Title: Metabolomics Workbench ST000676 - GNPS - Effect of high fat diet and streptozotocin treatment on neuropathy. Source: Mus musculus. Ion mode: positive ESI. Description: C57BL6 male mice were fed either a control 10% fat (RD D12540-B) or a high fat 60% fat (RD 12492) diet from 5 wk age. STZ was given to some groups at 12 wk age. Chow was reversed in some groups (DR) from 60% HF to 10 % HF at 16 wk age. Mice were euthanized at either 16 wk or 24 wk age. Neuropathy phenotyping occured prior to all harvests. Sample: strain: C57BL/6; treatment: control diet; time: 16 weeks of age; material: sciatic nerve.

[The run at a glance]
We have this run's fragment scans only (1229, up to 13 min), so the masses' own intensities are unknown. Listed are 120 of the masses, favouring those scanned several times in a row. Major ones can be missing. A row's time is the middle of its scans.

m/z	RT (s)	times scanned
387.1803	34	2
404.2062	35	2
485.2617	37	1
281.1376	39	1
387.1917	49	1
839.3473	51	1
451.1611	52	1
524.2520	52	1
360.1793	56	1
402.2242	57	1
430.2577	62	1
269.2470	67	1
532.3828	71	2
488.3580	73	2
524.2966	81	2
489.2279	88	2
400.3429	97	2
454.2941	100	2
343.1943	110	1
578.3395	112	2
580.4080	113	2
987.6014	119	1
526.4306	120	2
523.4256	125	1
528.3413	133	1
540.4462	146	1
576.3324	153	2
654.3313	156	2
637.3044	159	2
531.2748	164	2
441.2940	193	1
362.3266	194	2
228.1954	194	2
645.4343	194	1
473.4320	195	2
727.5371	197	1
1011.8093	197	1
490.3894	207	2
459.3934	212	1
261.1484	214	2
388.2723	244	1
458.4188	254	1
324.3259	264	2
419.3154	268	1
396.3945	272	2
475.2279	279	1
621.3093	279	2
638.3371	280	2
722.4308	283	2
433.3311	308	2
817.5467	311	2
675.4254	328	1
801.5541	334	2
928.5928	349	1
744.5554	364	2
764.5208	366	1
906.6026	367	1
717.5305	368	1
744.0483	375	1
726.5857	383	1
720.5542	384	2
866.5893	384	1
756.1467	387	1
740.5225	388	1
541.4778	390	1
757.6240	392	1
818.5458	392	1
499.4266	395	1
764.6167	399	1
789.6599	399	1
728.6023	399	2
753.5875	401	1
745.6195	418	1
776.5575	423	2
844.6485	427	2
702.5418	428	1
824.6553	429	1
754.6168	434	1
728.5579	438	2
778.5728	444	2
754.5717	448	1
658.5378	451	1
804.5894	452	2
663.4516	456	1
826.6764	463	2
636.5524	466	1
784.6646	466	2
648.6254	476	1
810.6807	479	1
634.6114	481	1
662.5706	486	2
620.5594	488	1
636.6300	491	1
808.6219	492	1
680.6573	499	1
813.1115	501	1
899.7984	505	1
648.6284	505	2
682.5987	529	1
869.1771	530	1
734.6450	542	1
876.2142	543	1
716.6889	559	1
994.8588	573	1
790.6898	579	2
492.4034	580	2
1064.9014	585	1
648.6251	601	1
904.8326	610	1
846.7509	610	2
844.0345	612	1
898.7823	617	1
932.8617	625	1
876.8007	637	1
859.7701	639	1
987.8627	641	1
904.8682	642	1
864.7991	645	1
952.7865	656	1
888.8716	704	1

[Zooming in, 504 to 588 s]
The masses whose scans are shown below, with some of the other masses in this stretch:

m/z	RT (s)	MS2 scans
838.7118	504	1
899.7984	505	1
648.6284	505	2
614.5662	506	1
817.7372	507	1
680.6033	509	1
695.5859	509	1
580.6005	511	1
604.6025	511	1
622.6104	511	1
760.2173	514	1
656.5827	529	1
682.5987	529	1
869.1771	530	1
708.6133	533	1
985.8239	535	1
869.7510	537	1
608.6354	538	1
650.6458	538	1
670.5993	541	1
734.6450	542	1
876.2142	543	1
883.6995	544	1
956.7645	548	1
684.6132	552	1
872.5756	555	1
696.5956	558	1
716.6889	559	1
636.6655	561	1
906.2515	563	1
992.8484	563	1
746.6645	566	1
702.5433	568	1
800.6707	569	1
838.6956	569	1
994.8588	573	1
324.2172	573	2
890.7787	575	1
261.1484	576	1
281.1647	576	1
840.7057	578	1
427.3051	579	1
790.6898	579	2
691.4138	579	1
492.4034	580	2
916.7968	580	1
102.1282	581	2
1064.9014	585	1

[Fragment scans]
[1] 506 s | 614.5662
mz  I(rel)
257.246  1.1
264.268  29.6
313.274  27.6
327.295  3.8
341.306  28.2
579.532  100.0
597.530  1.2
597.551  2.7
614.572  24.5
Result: The ion is C37H76NO5+. Likely class: Glycerolipids.
Peak formulas, by exact mass: 614.572 = C37H76NO5+ precursor; 579.532 = C37H71O4+ loss of H2O + NH3; 341.306 = C21H41O3+; 313.274 = C19H37O3+; 264.268 = C18H34N+

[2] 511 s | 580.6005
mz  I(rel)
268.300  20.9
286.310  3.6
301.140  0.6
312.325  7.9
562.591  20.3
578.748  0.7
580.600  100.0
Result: Likely formula C38H77NO2 ([M+H]+, ion C38H78NO2+).
Peak formulas, by exact mass: 580.600 = C38H78NO2+ precursor; 562.591 = C38H76NO+ loss of H2O; 312.325 = C20H42NO+; 286.310 = C18H40NO+; 268.300 = C18H38N+
Chance of each structure for C38H77NO2 [M+H]+: 0.29 N-[(2S,3R)-3-hydroxyoctadecan-2-yl]icosanamide, CCCCCCCCCCCCCCCCCCCC(=O)NC(C)C(O)CCCCCCCCCCCCCCC; 0.10 N-(1-hydroxyoctadecan-2-yl)icosanamide, CCCCCCCCCCCCCCCCCCCC(=O)NC(CO)CCCCCCCCCCCCCCCC; 0.61 something else

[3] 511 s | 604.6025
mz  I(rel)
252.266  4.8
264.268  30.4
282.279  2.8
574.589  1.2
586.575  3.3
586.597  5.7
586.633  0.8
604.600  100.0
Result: Level 3: Cer 18:1;O2/22:0 | C40H79NO3 | [M+H-H2O]+.
Peak formulas, by exact mass: 604.600 = C40H78NO2+ precursor; 574.589 = C39H76NO+ loss of CH2O; 282.279 = C18H36NO+; 264.268 = C18H34N+

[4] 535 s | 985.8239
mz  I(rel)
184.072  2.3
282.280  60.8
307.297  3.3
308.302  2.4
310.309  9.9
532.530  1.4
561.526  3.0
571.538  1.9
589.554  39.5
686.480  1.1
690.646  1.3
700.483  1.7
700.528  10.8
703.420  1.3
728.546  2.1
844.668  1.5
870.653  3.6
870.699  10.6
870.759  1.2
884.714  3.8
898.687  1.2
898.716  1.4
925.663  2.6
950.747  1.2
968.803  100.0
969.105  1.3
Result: Ion formula probably C57H114N2O8P+. Another ion of the same compound would help confirm this.
Peak formulas, by exact mass: 968.803 = C57H111NO8P+ loss of NH3; 870.699 = C50H97NO8P+; 700.528 = C39H75NO7P+; 310.309 = C20H40NO+; 282.280 = C18H36NO+

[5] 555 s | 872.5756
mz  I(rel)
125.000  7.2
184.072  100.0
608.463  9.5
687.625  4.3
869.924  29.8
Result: Probably PC 42:9;O, C50H82NO9P, as [M+H]+.
Peak formulas, by exact mass: 184.072 = C5H15NO4P+; 125.000 = C2H6O4P+

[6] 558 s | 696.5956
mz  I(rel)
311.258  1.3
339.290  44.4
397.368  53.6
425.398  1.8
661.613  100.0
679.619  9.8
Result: Ion formula probably C45H78NO4+. A better scan would help confirm this.

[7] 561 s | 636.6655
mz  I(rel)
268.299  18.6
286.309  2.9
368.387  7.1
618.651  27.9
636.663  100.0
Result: Tentatively N-[(2S,3R)-3-hydroxyoctadecan-2-yl]tetracosanamide, CCCCCCCCCCCCCCCCCCCCCCCC(=O)NC(C)C(O)CCCCCCCCCCCCCCC or a related isomer (C42H85NO2, [M+H]+).
Peak formulas, by exact mass: 636.663 = C42H86NO2+ precursor; 618.651 = C42H84NO+ loss of H2O; 368.387 = C24H50NO+; 286.309 = C18H40NO+; 268.299 = C18H38N+

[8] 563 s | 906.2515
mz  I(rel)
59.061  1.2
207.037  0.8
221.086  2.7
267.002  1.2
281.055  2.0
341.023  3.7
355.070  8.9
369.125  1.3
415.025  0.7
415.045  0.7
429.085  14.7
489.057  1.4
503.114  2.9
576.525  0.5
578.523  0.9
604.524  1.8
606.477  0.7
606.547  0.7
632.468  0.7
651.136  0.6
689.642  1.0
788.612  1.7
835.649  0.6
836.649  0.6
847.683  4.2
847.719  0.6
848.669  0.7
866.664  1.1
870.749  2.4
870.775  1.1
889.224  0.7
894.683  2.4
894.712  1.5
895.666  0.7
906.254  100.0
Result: Likely siloxane background ion. A better scan would help confirm this.

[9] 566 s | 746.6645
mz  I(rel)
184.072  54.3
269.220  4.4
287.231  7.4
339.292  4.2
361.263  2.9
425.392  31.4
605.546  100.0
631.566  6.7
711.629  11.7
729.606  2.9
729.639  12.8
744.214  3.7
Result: Mass differences fit NH3 to 729.639, H2O + NH3 to 711.629. No confident formula. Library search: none.

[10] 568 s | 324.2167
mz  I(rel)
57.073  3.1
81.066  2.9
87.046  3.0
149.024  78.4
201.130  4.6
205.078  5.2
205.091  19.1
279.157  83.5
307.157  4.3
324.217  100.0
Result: Ion formula probably C18H30NO4+. A better scan would help confirm this.

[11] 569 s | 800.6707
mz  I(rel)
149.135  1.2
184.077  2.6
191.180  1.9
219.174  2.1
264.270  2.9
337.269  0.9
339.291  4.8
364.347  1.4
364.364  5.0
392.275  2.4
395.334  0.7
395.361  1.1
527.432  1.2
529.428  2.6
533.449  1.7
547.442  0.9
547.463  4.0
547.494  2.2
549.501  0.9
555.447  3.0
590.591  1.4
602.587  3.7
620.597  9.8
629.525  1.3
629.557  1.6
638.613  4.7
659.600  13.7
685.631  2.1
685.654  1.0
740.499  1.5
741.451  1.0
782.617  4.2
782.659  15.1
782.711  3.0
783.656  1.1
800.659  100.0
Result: Ion formula probably C50H90NO6+. A better scan would help confirm this.
Peak formulas, by exact mass: 659.600 = C43H79O4+; 620.597 = C40H78NO3+; 602.587 = C40H76NO2+; 549.501 = C39H65O+; 547.494 = C32H67O6+; 529.428 = C34H57O4+; 339.291 = C24H37N+•; 264.270 = C18H34N+; 219.174 = C15H23O+; 191.180 = C14H23+; 184.077 = C12H10NO+

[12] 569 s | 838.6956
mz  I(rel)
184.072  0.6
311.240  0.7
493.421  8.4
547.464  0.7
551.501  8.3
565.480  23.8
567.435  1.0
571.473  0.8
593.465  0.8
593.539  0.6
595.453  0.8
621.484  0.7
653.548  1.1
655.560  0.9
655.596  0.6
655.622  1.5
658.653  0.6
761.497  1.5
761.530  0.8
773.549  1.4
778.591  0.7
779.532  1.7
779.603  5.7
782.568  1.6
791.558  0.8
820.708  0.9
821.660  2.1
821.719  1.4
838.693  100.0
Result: Likely formula C53H88O6 ([M+NH4]+, ion C53H92NO6+). Likely class: Glycerolipids.
Peak formulas, by exact mass: 838.693 = C53H92NO6+ precursor; 821.660 = C53H89O6+ loss of NH3; 655.622 = C41H83O5+; 653.548 = C43H73O4+; 565.480 = C35H65O5+; 551.501 = C35H67O4+

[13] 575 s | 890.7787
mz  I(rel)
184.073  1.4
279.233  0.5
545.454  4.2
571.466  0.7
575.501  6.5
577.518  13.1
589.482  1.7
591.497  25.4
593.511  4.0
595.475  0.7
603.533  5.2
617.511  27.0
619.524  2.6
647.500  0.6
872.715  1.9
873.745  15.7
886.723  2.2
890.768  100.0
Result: Ion formula probably C55H104NO7+.
Peak formulas, by exact mass: 617.511 = C39H69O5+; 603.533 = C39H71O4+; 593.511 = C37H69O5+; 591.497 = C37H67O5+; 589.482 = C37H65O5+; 577.518 = C37H69O4+; 575.501 = C37H67O4+; 545.454 = C35H61O4+

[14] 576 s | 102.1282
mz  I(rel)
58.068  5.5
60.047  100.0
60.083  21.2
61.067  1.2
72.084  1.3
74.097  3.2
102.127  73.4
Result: Ion formula probably C6H16N+. Some main peaks are unassigned, so the spectrum may be mixed.

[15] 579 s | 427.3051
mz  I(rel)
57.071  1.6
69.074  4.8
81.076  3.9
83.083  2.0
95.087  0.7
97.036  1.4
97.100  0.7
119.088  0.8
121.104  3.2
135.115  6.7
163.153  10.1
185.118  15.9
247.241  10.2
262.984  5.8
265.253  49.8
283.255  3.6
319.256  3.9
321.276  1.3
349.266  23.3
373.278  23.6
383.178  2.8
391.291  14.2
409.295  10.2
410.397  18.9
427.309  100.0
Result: Mass differences fit H2O to 409.295, C6H10O5 to 265.253, C6H12O6 to 247.241. No confident formula. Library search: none.

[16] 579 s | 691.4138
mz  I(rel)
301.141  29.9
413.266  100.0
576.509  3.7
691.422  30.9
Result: Ion formula probably C40H60NaO8+. A better scan would help confirm this.
Peak formulas, by exact mass: 691.422 = C40H60NaO8+ precursor; 301.141 = C16H22NaO4+

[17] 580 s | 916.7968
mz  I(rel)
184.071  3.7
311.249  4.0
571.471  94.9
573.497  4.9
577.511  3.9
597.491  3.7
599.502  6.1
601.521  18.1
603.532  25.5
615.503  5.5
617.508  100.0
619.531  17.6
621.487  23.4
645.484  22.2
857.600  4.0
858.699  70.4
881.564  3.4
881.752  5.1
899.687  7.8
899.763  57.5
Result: The ion is C57H106NO7+. A better scan would help confirm this.

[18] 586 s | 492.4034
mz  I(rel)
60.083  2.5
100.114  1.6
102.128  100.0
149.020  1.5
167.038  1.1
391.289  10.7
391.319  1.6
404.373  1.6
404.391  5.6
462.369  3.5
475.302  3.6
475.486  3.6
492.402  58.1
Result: Ion formula probably C30H54NO4+. A better scan would help confirm this.
Peak formulas, by exact mass: 492.402 = C30H54NO4+ precursor; 102.128 = C6H16N+

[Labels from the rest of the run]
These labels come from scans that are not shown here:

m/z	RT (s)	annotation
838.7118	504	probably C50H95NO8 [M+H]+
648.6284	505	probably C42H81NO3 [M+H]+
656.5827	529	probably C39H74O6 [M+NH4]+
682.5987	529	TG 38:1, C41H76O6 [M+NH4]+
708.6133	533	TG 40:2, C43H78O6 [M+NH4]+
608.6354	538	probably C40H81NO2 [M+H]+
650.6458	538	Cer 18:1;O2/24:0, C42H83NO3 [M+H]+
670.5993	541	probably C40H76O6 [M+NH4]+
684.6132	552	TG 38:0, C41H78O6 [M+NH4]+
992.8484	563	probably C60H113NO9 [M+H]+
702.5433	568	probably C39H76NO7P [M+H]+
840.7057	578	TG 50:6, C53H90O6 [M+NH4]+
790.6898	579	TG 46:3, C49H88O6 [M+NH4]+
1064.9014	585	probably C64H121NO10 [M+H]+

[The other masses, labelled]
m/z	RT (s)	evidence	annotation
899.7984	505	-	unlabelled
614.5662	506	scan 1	C37H76NO5+
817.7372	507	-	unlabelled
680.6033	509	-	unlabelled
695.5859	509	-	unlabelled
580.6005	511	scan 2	probably C38H77NO2 [M+H]+
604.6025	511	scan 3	Cer 18:1;O2/22:0, C40H79NO3 [M+H-H2O]+
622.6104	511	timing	probably [M+H]+ of the molecule that gives 604.6025 (Cer 18:1;O2/22:0)
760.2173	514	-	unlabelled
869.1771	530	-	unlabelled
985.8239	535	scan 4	tentatively C57H114N2O8P+
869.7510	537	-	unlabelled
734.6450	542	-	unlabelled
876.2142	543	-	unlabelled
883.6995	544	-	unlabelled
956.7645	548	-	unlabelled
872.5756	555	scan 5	likely PC 42:9;O, C50H82NO9P [M+H]+
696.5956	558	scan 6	tentatively C45H78NO4+
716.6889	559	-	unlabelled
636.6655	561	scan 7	tentatively N-[(2S,3R)-3-hydroxyoctadecan-2-yl]tetracosanamide or an isomer, C42H85NO2 [M+H]+
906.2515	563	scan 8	probably a siloxane background ion
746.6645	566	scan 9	unlabelled
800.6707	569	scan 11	tentatively C50H90NO6+
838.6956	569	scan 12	probably C53H88O6 [M+NH4]+
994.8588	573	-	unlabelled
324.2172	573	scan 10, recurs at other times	tentatively C18H30NO4+ (perhaps background, or a peak's tail)
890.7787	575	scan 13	tentatively C55H104NO7+
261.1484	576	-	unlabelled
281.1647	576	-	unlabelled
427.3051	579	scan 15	unlabelled
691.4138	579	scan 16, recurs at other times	tentatively C40H60NaO8+ (perhaps background, or a peak's tail)
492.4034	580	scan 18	tentatively C30H54NO4+
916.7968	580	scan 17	probably C57H106NO7+
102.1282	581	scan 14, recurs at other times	tentatively C6H16N+ (the spectrum may be mixed) (perhaps background, or a peak's tail)

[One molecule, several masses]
- At 511 s, 2 masses probably come from one molecule, Cer 18:1;O2/22:0 (C40H79NO3): 604.6025 [M+H-H2O]+ and 622.6104 [M+H]+.